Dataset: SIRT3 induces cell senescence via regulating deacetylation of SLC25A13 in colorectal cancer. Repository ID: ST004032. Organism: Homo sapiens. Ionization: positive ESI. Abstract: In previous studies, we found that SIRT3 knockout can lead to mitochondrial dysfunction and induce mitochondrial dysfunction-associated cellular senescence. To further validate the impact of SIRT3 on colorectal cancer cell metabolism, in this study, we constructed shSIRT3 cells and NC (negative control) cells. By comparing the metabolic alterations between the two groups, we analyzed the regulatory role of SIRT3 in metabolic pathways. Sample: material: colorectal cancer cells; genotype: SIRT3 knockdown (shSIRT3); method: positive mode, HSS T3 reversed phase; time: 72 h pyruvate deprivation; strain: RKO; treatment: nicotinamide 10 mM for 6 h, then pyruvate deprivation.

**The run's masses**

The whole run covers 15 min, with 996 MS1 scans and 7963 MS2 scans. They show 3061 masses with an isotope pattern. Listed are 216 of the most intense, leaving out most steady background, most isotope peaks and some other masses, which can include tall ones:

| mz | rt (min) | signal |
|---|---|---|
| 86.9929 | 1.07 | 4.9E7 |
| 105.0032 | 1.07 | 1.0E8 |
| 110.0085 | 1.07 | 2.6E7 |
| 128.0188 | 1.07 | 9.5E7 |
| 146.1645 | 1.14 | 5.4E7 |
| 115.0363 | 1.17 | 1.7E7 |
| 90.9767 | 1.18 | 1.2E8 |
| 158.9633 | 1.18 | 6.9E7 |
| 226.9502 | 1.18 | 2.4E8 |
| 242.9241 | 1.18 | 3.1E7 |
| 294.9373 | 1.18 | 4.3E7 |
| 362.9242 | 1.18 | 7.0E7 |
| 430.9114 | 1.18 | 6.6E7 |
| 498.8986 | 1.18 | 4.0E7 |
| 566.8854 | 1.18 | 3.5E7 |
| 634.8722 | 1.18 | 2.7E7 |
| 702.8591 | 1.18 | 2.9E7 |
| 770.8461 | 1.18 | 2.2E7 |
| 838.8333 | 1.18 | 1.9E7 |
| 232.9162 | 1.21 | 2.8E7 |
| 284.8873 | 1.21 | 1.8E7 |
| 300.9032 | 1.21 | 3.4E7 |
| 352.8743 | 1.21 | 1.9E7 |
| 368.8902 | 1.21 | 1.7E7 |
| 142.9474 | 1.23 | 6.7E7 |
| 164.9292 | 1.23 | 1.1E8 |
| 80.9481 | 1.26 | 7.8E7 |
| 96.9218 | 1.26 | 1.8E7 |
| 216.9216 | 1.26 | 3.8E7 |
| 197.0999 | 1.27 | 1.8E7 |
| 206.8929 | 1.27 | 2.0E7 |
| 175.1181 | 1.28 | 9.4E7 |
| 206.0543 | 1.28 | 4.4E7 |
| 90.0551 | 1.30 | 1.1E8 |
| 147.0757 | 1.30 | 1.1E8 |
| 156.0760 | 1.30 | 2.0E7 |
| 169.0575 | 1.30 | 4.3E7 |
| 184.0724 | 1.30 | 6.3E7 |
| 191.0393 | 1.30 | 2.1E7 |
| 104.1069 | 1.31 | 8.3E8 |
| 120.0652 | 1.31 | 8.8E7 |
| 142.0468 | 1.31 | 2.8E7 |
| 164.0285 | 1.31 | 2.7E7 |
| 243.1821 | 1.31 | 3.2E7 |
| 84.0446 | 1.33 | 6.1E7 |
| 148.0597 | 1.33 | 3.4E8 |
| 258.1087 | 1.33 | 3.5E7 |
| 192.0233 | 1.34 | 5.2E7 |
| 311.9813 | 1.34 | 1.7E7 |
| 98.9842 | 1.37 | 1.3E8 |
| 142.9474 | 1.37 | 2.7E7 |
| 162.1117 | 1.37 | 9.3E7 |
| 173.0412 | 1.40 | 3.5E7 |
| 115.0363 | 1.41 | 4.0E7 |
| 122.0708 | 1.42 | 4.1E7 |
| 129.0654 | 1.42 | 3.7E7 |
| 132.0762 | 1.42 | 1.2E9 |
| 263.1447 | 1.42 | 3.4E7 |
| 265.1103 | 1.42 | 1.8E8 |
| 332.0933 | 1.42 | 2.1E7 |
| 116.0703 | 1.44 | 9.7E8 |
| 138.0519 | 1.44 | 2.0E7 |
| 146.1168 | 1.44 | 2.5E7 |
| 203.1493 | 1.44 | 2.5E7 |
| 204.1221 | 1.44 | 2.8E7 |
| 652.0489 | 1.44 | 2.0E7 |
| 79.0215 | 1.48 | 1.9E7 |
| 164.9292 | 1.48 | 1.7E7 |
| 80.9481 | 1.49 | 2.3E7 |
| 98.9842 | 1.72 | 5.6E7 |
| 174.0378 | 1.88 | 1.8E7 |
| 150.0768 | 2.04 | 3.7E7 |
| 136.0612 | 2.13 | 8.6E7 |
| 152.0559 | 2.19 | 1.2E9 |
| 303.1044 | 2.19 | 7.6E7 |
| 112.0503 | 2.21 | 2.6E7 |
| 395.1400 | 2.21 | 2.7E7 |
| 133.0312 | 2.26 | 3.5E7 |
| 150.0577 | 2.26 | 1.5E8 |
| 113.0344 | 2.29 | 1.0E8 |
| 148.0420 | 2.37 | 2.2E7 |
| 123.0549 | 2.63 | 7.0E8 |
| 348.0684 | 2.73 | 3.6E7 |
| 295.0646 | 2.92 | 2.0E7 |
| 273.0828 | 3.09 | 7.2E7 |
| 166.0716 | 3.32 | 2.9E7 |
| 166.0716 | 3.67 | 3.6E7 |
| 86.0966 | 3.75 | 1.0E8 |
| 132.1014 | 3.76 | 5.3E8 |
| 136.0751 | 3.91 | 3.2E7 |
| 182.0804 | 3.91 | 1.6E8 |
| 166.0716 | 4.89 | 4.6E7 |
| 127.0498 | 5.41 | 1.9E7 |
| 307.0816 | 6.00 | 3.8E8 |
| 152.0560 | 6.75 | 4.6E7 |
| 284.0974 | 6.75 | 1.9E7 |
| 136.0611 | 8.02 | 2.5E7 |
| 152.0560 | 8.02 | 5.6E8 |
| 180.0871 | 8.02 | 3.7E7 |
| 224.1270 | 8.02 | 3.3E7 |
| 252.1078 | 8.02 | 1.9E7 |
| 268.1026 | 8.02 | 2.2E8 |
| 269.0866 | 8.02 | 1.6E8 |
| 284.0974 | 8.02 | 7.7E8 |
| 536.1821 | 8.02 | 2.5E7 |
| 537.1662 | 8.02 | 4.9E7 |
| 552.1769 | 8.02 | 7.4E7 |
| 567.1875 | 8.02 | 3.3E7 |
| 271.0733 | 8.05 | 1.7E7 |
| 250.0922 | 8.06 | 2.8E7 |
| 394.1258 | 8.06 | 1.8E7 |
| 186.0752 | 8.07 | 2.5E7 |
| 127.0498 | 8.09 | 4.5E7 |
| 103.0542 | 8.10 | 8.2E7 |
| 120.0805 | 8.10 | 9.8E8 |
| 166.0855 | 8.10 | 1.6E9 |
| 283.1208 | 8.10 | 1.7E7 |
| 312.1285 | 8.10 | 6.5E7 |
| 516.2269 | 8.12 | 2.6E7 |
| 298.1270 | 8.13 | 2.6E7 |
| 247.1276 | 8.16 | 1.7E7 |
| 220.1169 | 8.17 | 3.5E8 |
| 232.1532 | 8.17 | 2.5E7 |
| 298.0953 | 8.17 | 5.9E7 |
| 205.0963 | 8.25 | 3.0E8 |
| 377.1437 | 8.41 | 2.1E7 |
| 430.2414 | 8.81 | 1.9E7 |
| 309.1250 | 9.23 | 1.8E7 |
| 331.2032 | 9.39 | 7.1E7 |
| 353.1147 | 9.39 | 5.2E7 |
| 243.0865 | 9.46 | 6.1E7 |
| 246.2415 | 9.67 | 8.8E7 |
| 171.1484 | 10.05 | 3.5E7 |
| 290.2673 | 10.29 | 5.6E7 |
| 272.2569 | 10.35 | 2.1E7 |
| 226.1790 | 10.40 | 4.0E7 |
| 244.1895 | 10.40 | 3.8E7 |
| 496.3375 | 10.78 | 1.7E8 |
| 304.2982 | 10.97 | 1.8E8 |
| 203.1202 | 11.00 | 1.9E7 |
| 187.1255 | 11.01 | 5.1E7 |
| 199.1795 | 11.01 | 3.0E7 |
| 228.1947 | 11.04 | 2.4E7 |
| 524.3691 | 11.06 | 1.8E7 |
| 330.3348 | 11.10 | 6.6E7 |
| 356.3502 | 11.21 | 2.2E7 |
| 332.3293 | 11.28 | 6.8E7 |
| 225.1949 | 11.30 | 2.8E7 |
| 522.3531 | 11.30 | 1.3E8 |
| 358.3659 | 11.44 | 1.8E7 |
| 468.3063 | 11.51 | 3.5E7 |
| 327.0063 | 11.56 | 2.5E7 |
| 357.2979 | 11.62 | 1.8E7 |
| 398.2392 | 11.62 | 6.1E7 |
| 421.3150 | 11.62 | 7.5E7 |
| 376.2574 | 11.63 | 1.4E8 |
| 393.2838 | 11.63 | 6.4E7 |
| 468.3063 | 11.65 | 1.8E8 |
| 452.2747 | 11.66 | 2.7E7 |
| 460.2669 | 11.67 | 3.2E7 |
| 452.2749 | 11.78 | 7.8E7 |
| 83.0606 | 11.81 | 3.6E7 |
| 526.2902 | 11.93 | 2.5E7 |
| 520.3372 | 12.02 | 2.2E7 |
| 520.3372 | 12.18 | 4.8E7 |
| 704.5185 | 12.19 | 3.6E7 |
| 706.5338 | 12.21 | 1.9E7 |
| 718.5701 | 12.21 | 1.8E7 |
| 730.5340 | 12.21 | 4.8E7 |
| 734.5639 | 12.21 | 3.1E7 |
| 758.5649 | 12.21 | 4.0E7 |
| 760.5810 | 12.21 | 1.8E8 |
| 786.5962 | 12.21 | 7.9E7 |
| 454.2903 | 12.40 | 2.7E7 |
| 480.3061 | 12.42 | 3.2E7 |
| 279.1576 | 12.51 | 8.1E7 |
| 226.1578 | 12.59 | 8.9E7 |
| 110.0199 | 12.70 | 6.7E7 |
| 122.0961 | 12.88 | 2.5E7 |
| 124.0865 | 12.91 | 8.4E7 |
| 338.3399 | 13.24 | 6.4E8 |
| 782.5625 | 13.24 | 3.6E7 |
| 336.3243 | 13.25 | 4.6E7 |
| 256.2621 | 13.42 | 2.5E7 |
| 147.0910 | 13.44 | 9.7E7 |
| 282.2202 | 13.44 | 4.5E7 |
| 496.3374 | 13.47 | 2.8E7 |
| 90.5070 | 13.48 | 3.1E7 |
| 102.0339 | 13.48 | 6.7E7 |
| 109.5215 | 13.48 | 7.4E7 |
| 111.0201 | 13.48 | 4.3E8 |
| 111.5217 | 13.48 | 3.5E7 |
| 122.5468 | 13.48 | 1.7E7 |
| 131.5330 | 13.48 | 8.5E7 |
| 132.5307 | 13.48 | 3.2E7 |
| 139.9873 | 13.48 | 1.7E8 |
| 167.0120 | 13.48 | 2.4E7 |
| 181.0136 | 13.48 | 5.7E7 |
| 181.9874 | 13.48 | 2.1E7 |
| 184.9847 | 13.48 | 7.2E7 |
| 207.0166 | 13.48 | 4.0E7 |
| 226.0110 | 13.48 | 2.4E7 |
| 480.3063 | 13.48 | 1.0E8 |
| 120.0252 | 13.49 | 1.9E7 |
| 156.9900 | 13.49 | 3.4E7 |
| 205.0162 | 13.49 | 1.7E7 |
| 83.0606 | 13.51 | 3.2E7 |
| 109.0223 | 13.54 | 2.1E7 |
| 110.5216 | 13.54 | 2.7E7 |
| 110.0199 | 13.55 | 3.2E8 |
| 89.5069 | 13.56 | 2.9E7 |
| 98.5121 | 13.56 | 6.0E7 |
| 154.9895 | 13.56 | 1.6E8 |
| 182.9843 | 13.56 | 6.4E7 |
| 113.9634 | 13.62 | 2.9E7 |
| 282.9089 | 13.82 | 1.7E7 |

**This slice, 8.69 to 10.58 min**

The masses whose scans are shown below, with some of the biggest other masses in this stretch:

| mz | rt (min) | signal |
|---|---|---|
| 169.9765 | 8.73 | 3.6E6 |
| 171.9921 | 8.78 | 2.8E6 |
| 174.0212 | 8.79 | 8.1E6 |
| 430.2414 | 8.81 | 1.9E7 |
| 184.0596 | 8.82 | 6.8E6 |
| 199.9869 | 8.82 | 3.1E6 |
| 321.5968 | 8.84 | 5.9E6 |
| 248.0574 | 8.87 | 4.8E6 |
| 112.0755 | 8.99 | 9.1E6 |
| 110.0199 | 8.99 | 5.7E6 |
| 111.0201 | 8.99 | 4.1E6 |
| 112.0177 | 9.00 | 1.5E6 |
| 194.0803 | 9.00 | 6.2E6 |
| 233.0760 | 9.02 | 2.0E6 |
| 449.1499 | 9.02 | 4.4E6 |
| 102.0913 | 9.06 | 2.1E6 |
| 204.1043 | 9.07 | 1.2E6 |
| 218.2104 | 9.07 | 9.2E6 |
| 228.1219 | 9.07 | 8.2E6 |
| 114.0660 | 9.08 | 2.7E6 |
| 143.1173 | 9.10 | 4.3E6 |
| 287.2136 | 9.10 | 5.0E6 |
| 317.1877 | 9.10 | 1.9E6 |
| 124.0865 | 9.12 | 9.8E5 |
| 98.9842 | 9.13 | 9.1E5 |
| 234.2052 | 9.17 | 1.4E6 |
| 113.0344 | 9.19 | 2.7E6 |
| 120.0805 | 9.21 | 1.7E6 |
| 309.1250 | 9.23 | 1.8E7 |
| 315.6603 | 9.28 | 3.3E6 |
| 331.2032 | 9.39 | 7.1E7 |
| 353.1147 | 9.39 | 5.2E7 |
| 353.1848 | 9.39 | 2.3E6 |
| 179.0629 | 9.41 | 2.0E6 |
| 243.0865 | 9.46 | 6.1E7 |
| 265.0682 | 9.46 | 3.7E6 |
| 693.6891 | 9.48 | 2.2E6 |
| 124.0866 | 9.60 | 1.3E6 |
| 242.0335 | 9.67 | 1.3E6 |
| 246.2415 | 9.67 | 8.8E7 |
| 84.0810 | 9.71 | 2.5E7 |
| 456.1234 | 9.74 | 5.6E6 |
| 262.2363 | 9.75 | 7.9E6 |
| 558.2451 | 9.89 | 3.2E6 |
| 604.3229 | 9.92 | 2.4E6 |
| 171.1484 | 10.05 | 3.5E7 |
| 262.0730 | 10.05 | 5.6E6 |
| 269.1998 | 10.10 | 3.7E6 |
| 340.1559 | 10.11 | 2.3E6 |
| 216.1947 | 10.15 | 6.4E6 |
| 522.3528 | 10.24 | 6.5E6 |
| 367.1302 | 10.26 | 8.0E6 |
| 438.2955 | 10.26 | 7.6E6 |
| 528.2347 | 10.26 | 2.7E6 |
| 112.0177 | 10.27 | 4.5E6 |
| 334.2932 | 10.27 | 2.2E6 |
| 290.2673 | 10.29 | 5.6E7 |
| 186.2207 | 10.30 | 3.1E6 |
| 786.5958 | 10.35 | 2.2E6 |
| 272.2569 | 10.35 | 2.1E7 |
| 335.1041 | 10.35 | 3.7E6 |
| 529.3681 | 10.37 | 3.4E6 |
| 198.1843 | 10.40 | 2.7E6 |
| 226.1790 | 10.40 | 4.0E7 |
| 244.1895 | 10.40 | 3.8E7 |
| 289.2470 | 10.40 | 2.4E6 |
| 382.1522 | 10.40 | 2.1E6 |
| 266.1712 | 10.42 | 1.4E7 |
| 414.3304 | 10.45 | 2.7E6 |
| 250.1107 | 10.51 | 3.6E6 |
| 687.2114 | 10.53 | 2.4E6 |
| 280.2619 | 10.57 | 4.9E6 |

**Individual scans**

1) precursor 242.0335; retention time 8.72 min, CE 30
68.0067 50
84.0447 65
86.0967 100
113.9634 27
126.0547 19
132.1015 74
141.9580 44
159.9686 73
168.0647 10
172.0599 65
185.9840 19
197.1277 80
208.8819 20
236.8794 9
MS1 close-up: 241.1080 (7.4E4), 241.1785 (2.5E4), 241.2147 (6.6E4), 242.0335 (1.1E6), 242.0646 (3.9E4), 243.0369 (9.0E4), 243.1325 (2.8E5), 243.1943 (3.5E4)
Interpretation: Low-mass fragments fit 126.0547 C6H8NO2+, 86.0967 C5H12N+, 84.0447 C4H6NO+. No formula scored well. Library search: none.

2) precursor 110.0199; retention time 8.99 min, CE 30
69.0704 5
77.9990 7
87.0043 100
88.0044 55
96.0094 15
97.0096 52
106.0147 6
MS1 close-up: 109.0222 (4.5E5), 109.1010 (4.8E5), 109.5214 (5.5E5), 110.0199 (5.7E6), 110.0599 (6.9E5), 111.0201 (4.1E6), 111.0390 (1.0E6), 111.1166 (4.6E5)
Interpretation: Reads as inorganic or metal-containing ion. A better scan would help confirm this. (p = 0.89)

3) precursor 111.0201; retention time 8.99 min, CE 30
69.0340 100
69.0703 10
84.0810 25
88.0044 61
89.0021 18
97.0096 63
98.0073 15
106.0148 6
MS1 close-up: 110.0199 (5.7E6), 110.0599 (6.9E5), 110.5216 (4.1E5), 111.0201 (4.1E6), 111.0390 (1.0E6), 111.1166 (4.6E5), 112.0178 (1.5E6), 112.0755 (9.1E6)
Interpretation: No formula scored well. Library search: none.

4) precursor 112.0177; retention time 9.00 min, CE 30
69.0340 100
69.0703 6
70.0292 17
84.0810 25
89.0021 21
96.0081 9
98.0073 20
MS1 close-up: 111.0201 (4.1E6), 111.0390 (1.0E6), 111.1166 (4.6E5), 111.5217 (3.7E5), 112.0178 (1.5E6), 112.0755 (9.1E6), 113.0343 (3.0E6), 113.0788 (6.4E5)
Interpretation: No formula scored well. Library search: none. The spectrum may be mixed.

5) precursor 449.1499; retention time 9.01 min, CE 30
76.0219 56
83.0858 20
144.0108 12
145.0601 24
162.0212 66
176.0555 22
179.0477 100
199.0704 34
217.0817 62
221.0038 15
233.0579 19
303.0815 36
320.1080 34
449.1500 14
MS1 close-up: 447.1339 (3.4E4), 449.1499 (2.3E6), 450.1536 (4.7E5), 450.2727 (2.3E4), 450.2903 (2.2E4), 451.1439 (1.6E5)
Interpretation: Probably not a sample metabolite as such: iron adduct ion, FeC18H35NO6S+. (p = 0.58)

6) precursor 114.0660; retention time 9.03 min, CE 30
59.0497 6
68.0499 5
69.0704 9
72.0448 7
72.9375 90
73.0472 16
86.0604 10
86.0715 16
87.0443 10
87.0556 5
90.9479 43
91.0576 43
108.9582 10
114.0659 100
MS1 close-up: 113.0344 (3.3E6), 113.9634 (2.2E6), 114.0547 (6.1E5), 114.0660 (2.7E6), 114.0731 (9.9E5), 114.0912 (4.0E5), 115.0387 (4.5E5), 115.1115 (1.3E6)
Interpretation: Best ion formula, uncertain: C4H8N3O+. This spectrum alone may not be enough to confirm it. The spectrum may be mixed.

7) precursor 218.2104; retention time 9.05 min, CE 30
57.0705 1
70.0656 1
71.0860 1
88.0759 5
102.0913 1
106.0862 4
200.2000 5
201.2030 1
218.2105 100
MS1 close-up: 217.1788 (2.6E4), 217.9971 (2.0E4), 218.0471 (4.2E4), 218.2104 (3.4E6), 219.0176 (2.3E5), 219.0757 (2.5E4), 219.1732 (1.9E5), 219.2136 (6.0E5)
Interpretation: Tentatively 2-[2-hydroxyethyl(octyl)amino]ethanol, CCCCCCCCN(CCO)CCO (C12H27NO2, [M+H]+). (p = 0.59).
Annotated peaks:
m/z 57.0705 C4H9+
m/z 70.0656 C4H8N+
m/z 71.0860 C5H11+
m/z 88.0759 C4H10NO+
m/z 102.0913 C5H12NO+
m/z 106.0862 C4H12NO2+
m/z 200.2000 C12H26NO+ (H2O lost)
m/z 218.2105 C12H28NO2+ precursor
Chance of each structure:
2-[2-hydroxyethyl(octyl)amino]ethanol, CCCCCCCCN(CCO)CCO as [M+H]+ (0.59)
Dodecanoic acid, CCCCCCCCCCCC(=O)O as [M+NH4]+ (0.07)
none of these (0.34)

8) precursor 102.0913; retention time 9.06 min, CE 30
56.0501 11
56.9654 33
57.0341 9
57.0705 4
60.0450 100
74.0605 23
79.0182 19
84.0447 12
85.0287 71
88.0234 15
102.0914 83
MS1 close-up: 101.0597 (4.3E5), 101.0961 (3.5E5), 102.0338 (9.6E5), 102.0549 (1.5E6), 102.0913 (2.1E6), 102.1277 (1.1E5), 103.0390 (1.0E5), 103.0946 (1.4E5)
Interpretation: The ion is C5H12NO+. May be an in-source fragment. The spectrum may be mixed.

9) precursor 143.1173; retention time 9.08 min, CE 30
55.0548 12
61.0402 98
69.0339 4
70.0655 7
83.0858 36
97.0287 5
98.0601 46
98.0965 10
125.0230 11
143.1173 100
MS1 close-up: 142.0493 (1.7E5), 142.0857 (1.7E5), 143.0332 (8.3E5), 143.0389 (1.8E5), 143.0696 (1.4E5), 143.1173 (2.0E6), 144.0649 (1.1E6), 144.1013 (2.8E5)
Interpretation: C7H15N2O+; most likely C7H14N2O as [M+H]+. No structure assigned. (p = 0.84).
Annotated peaks:
m/z 55.0548 C4H7+ (C3H8N2O lost)
m/z 69.0339 C4H5O+ (C3H10N2 lost)
m/z 70.0655 C4H8N+ (C3H7NO lost)
m/z 83.0858 C6H11+ (CH4N2O lost)
m/z 98.0601 C5H8NO+ (C2H7N lost)
m/z 98.0965 C6H12N+ (CH3NO lost)
m/z 143.1173 C7H15N2O+ precursor
Chance of each structure for C7H14N2O [M+H]+:
cyclohexylurea, NC(=O)NC1CCCCC1 (0.22)
N-cyclohexyl-N-methylnitrous amide, CN(N=O)C1CCCCC1 (0.05)
N-(cyclohexylamino)formamide, O=CNNC1CCCCC1 (0.03)
none of these (0.70)

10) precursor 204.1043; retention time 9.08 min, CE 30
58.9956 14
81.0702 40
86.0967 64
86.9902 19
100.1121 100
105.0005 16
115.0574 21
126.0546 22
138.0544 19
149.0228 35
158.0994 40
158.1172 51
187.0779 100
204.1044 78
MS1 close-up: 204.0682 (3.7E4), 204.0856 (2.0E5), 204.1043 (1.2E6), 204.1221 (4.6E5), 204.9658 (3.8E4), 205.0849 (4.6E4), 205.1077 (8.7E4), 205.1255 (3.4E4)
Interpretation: Tentatively 2-pentyl-1,3-thiazolidine-4-carboxylic acid, CCCCCC1NC(C(=O)O)CS1 (C9H17NO2S, [M+H]+). (p = 0.67).
Annotated peaks:
m/z 58.9956 C2H3S+
m/z 81.0702 C6H9+
m/z 86.0967 C5H12N+
m/z 86.9902 C3H3OS+
m/z 100.1121 C6H14N+
m/z 105.0005 C3H5O2S+ (C6H13N lost)
m/z 115.0574 C6H11S+ (C3H7NO2 lost)
m/z 126.0546 C6H8NO2+
m/z 158.0994 C8H16NS+ (CH2O2 lost)
m/z 158.1172 C8H16NO2+ (CH2S lost)
m/z 187.0779 C9H15O2S+ (NH3 lost)
m/z 204.1044 C9H18NO2S+ precursor
Chance of each structure for C9H17NO2S [M+H]+:
2-pentyl-1,3-thiazolidine-4-carboxylic acid, CCCCCC1NC(C(=O)O)CS1 (0.67)
2-pentan-2-yl-1,3-thiazolidine-4-carboxylic acid, CCCC(C)C1NC(C(=O)O)CS1 (0.06)
none of these (0.27)

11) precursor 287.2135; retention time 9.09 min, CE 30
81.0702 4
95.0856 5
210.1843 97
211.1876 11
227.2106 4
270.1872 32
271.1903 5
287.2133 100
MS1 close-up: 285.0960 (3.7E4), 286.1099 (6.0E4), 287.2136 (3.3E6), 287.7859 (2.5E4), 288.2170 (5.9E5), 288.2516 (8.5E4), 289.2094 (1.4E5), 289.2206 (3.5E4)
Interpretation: Best ion formula, uncertain: C15H31N2OS+. (p = 0.58).
Annotated peaks:
m/z 81.0702 C6H9+
m/z 95.0856 C7H11+
m/z 210.1843 C13H24NO+ (C2H7NS lost)
m/z 227.2106 C13H27N2O+ (C2H4S lost)
m/z 287.2133 C15H31N2OS+ precursor

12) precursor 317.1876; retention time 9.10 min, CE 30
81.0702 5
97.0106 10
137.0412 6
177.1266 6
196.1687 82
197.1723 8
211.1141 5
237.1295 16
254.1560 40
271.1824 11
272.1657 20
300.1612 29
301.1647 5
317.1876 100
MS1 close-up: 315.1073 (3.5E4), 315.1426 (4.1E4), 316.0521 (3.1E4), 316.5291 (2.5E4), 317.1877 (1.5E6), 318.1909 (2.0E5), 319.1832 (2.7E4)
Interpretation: C15H29N2O3S+; most likely C15H28N2O3S as [M+H]+. No structure assigned. (p = 0.76). Class: Carboxylic acids and derivatives.
Annotated peaks:
m/z 81.0702 C6H9+
m/z 97.0106 C5H5S+
m/z 137.0412 C8H9S+
m/z 177.1266 C12H17O+
m/z 196.1687 C12H22NO+
m/z 211.1141 C12H19OS+
m/z 237.1295 C14H21OS+
m/z 254.1560 C14H24NOS+ (CH5NO2 lost)
m/z 317.1876 C15H29N2O3S+ precursor

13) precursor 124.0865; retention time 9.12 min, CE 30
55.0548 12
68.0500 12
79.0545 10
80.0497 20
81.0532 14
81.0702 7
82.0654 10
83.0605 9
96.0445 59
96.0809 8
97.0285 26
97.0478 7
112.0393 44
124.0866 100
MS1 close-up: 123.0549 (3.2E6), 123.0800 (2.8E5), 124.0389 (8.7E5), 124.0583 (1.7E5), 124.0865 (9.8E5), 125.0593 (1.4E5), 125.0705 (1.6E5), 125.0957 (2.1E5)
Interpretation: Best ion formula, uncertain: C6H10N3+. The spectrum may be mixed.

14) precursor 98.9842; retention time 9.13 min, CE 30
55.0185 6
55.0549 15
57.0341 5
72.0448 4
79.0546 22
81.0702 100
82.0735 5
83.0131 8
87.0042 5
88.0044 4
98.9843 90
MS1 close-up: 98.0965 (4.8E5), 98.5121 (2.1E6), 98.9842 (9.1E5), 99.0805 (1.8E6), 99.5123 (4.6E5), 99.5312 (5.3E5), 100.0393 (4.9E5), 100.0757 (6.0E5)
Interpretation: No formula scored well. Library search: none. The spectrum may be mixed.

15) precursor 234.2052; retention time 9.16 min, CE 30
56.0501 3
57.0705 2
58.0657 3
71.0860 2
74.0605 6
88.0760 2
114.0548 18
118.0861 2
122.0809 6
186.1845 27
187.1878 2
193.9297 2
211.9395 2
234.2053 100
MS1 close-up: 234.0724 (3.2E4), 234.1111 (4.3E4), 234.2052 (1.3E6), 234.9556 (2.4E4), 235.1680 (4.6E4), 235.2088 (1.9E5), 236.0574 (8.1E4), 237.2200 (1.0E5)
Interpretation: C12H28NO3+; most likely C12H27NO3 as [M+H]+. No structure assigned. (p = 0.79).
Annotated peaks:
m/z 56.0501 C3H6N+
m/z 57.0705 C4H9+
m/z 58.0657 C3H8N+
m/z 71.0860 C5H11+
m/z 74.0605 C3H8NO+
m/z 88.0760 C4H10NO+
m/z 118.0861 C5H12NO2+
m/z 122.0809 C4H12NO3+
m/z 186.1845 C11H24NO+ (CH4O2 lost)
m/z 234.2053 C12H28NO3+ precursor
Chance of each structure for C12H27NO3 [M+H]+:
N,N-bis(2-hydroxyethyl)octan-1-amine oxide, CCCCCCCC[N+]([O-])(CCO)CCO (0.52)
CCCCC(CC)C[N+]([O-])(CCO)CCO (in silico) (0.03)
none of these (0.45)

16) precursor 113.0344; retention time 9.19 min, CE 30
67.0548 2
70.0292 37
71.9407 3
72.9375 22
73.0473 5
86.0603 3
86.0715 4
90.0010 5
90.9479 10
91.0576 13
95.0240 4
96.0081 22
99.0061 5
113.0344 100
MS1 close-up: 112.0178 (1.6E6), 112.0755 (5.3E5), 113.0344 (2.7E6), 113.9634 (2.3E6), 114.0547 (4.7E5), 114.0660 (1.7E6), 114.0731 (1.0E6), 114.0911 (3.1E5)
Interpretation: Tentatively Uracil, O=c1cc[nH]c(=O)[nH]1 (C4H4N2O2, [M+H]+).

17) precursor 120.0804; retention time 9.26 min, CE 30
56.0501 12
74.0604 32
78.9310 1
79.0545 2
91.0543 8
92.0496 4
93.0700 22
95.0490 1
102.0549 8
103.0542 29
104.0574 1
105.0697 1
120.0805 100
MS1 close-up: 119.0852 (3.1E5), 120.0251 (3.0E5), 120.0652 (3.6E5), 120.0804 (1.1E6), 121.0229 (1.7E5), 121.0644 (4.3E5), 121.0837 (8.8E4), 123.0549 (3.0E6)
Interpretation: The ion is C8H10N+. May be an in-source fragment. (p = 1.00).
Annotated peaks:
m/z 56.0501 C3H6N+ (C5H4 lost)
m/z 79.0545 C6H7+ (C2H3N lost)
m/z 91.0543 C7H7+ (CH3N lost)
m/z 92.0496 C6H6N+ (C2H4 lost)
m/z 93.0700 C7H9+ (HCN lost)
m/z 103.0542 C8H7+ (NH3 lost)
m/z 120.0805 C8H10N+ precursor

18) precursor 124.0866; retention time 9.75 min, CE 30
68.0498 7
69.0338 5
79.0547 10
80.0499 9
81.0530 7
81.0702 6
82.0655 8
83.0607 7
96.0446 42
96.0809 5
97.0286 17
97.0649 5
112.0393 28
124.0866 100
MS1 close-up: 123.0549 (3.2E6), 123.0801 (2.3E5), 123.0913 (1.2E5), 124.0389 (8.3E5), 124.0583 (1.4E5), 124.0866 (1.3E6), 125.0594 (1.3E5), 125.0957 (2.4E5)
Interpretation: Best ion formula, uncertain: C6H10N3+.

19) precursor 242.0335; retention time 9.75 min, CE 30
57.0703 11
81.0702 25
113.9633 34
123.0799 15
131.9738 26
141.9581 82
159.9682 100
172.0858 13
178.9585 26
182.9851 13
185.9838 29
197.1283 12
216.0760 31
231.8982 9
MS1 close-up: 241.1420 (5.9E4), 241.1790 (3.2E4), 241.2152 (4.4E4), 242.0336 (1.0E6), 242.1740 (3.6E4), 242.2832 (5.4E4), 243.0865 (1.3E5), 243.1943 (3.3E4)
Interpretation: Reads as inorganic or metal-containing ion. (p = 0.80)

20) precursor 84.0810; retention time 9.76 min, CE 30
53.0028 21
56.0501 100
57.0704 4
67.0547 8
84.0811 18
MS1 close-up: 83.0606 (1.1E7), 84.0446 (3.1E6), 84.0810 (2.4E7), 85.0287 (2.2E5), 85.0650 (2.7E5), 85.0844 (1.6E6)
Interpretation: C5H10N+; most likely C5H9N as [M+H]+. No structure assigned. (p = 0.70).
Annotated peaks:
m/z 56.0501 C3H6N+ (C2H4 lost)
m/z 57.0704 C4H9+ (HCN lost)
m/z 67.0547 C5H7+ (NH3 lost)
m/z 84.0811 C5H10N+ precursor
Chance of each structure for C5H9N [M+H]+:
Pentanenitrile, CCCCC#N (0.31)
2-methyl-3-methylideneazetidine, C=C1CNC1C (0.04)
none of these (0.65)

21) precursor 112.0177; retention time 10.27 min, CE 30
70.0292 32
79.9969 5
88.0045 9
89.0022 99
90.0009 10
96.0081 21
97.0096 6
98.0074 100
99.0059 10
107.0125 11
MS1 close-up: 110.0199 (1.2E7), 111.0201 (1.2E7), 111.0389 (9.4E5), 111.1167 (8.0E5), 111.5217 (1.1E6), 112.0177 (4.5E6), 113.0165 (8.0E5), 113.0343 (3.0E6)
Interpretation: No formula scored well. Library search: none.

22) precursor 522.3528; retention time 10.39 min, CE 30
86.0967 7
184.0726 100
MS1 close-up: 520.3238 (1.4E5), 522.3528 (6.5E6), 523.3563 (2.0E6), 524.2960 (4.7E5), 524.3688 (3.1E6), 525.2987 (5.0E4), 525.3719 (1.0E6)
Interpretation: The ion is C26H53NO7P+. (p = 1.00).
Annotated peaks:
m/z 86.0967 C5H12N+
m/z 184.0726 C5H15NO4P+

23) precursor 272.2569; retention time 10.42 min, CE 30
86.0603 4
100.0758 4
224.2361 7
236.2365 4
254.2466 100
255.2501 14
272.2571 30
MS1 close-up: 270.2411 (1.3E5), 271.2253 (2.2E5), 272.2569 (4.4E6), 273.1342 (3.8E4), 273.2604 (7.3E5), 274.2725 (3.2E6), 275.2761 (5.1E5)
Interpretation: C16H34NO2+; most likely C16H33NO2 as [M+H]+. No structure assigned. (p = 0.79).
Annotated peaks:
m/z 86.0603 C4H8NO+
m/z 100.0758 C5H10NO+
m/z 224.2361 C15H30N+ (CH4O2 lost)
m/z 236.2365 C16H30N+ (2 H2O lost)
m/z 254.2466 C16H32NO+ (H2O lost)
m/z 272.2571 C16H34NO2+ precursor
Chance of each structure for C16H33NO2 [M+H]+:
CCCCCCCCCCCCN1CCOC(O)C1 (in silico) (0.11)
none of these (0.89)

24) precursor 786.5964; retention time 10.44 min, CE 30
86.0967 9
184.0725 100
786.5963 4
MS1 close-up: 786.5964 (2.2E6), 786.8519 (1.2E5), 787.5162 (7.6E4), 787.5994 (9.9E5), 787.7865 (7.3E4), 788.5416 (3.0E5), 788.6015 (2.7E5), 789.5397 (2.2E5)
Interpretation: [M+H]+ of PC 36:2, C44H84NO8P (rule-based lipid annotation). Sum composition; the individual chains are not resolved.
Annotated peaks:
m/z 86.0967 C5H12N+
m/z 184.0725 C5H15NO4P+
m/z 786.5963 C44H85NO8P+ precursor

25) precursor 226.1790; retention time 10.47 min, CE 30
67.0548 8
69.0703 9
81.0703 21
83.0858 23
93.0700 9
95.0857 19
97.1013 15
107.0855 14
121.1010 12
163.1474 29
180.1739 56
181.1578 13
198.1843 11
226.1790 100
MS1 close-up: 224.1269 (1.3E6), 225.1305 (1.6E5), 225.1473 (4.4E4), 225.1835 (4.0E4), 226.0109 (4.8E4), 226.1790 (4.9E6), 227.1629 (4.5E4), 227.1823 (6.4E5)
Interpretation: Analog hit: FA 13:1;O2 | [M+H-H2O]+ | delta -0.9840 | +HN -O. Ion formula C13H24NO2+. Suggests O replaced by NH (such as acid to amide). Treat the relationship as a lead only.
Annotated peaks:
m/z 67.0548 C5H7+
m/z 69.0703 C5H9+
m/z 81.0703 C6H9+
m/z 83.0858 C6H11+
m/z 93.0700 C7H9+
m/z 95.0857 C7H11+
m/z 97.1013 C7H13+
m/z 107.0855 C8H11+
m/z 121.1010 C9H13+
m/z 163.1474 C12H19+ (CH5NO2 lost)
m/z 180.1739 C12H22N+ (CH2O2 lost)
m/z 181.1578 C12H21O+ (CH3NO lost)
m/z 226.1790 C13H24NO2+ precursor

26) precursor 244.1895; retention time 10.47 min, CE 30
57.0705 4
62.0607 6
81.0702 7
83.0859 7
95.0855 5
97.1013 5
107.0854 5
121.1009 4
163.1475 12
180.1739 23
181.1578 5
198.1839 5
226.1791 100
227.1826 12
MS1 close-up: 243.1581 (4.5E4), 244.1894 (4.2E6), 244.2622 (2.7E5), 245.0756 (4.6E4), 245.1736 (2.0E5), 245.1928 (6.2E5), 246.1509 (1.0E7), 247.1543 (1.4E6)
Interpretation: C13H26NO3+; most likely C13H25NO3 as [M+H]+. No structure assigned. (p = 0.98).
Annotated peaks:
m/z 57.0705 C4H9+
m/z 62.0607 C2H8NO+
m/z 81.0702 C6H9+
m/z 83.0859 C6H11+
m/z 95.0855 C7H11+
m/z 97.1013 C7H13+
m/z 107.0854 C8H11+
m/z 121.1009 C9H13+
m/z 163.1475 C12H19+
m/z 180.1739 C12H22N+ (CH2O2 + H2O lost)
m/z 181.1578 C12H21O+ (CH5NO2 lost)
m/z 226.1791 C13H24NO2+ (H2O lost)
Chance of each structure for C13H25NO3 [M+H]+:
13-amino-13-oxotridecanoic acid, NC(=O)CCCCCCCCCCCC(=O)O (in silico) (0.21)
none of these (0.79)

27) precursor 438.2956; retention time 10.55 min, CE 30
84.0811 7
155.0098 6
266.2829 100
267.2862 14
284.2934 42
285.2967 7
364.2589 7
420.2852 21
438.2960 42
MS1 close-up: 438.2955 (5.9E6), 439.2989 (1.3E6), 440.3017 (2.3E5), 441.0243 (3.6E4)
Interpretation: LPE O-16:1, C21H44NO6P, [M+H]+ (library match). The chain is known only by its carbons and double bonds.
Annotated peaks:
m/z 84.0811 C5H10N+
m/z 155.0098 C3H8O5P+
m/z 266.2829 C18H36N+
m/z 284.2934 C18H38NO+
m/z 420.2852 C21H43NO5P+ (H2O lost)
m/z 438.2960 C21H45NO6P+ precursor

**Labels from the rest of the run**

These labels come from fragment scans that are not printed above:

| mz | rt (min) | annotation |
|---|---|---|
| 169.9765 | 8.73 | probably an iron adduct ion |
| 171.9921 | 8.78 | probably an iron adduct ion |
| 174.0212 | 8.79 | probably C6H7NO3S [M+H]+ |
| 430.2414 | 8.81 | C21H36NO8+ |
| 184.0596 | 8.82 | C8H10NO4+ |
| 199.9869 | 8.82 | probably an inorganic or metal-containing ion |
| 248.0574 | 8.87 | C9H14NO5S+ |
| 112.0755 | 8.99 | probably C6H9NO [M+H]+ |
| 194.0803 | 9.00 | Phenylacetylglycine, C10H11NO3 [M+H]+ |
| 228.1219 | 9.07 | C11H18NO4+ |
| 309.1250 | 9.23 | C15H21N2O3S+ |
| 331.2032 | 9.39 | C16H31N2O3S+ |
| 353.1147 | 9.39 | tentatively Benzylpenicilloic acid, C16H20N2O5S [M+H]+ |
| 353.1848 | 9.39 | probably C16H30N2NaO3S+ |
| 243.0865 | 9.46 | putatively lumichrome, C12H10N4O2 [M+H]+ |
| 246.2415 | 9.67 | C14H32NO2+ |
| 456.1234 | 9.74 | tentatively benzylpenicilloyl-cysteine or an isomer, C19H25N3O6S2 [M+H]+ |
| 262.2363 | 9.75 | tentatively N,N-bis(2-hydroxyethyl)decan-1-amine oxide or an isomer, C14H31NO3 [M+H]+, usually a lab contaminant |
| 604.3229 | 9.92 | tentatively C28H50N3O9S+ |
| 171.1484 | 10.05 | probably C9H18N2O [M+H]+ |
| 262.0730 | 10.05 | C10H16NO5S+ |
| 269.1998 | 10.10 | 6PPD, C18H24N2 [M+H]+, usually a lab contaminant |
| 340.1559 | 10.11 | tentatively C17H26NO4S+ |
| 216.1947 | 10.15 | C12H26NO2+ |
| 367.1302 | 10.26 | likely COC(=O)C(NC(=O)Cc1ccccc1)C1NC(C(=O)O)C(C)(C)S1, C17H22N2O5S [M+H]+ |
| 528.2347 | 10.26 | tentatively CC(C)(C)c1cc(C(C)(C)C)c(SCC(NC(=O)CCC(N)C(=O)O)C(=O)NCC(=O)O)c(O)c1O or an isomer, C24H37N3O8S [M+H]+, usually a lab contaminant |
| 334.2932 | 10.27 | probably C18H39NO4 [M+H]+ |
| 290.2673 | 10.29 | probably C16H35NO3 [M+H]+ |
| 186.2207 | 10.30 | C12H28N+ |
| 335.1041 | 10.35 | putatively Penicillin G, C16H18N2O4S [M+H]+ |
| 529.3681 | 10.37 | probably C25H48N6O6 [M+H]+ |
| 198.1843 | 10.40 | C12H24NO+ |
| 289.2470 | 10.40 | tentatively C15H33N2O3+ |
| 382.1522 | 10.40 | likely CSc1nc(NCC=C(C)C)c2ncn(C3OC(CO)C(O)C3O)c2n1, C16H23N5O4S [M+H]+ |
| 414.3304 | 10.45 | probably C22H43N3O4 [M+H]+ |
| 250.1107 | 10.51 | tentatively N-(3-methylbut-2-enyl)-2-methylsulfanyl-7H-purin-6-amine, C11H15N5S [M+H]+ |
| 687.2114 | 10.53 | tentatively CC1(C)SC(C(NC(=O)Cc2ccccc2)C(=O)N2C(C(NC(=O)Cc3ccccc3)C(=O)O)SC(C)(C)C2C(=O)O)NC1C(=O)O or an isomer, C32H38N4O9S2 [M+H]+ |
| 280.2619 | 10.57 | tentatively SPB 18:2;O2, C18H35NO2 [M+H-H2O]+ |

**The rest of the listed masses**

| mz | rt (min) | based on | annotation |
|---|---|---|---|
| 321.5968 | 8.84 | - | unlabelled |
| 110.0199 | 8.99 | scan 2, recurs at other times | probably an inorganic or metal-containing ion (perhaps background, or a peak's tail) |
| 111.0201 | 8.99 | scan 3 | unlabelled |
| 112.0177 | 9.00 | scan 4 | unlabelled |
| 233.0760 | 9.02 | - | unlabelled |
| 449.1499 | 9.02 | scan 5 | probably an iron adduct ion |
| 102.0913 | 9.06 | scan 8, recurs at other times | probably C5H12NO+ (the spectrum may be mixed) (perhaps background, or a peak's tail) |
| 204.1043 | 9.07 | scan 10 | tentatively 2-pentyl-1,3-thiazolidine-4-carboxylic acid, C9H17NO2S [M+H]+ |
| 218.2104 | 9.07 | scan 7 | tentatively 2-[2-hydroxyethyl(octyl)amino]ethanol, C12H27NO2 [M+H]+, usually a lab contaminant |
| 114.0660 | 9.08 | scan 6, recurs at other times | tentatively C4H8N3O+ (the spectrum may be mixed) (perhaps background, or a peak's tail) |
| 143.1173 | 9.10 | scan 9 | probably C7H14N2O [M+H]+ |
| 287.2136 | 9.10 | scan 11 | tentatively C15H31N2OS+ |
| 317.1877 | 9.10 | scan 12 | probably C15H28N2O3S [M+H]+ |
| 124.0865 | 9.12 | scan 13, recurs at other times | tentatively C6H10N3+ (the spectrum may be mixed) (perhaps background, or a peak's tail) |
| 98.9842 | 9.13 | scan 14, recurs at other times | unlabelled (perhaps background, or a peak's tail) |
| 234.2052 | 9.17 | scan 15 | probably C12H27NO3 [M+H]+ |
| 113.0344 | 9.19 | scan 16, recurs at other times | tentatively Uracil, C4H4N2O2 [M+H]+ (perhaps background, or a peak's tail) |
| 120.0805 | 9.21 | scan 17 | C8H10N+ |
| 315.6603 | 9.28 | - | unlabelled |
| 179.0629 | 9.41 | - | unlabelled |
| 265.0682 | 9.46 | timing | probably [M+Na]+ of the molecule that gives 243.0865 (putatively lumichrome) |
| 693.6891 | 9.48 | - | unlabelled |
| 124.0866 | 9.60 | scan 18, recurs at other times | tentatively C6H10N3+ (perhaps background, or a peak's tail) |
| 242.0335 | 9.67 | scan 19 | probably an inorganic or metal-containing ion |
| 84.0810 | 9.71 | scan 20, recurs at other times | probably C5H9N [M+H]+ (perhaps background, or a peak's tail) |
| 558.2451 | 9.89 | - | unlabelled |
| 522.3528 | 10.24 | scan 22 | C26H53NO7P+ |
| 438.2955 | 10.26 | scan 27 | putatively LPE O-16:1, C21H44NO6P [M+H]+ |
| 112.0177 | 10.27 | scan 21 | unlabelled |
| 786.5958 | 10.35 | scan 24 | PC 36:2, C44H84NO8P [M+H]+ |
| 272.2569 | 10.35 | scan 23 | probably C16H33NO2 [M+H]+ |
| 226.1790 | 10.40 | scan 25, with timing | probably [M+H-H2O]+ of the molecule that gives 244.1895 (C13H25NO3) |
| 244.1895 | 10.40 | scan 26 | probably C13H25NO3 [M+H]+ |
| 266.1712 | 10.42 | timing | probably [M+Na]+ of the molecule that gives 244.1895 (C13H25NO3) |

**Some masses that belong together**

- At 9.46 min, 2 masses probably come from one molecule, putatively lumichrome (C12H10N4O2): 243.0865 [M+H]+ and 265.0682 [M+Na]+.
- At 10.40 min, 3 masses probably come from one molecule, C13H25NO3: 244.1895 [M+H]+, 266.1712 [M+Na]+ and 226.1790 [M+H-H2O]+.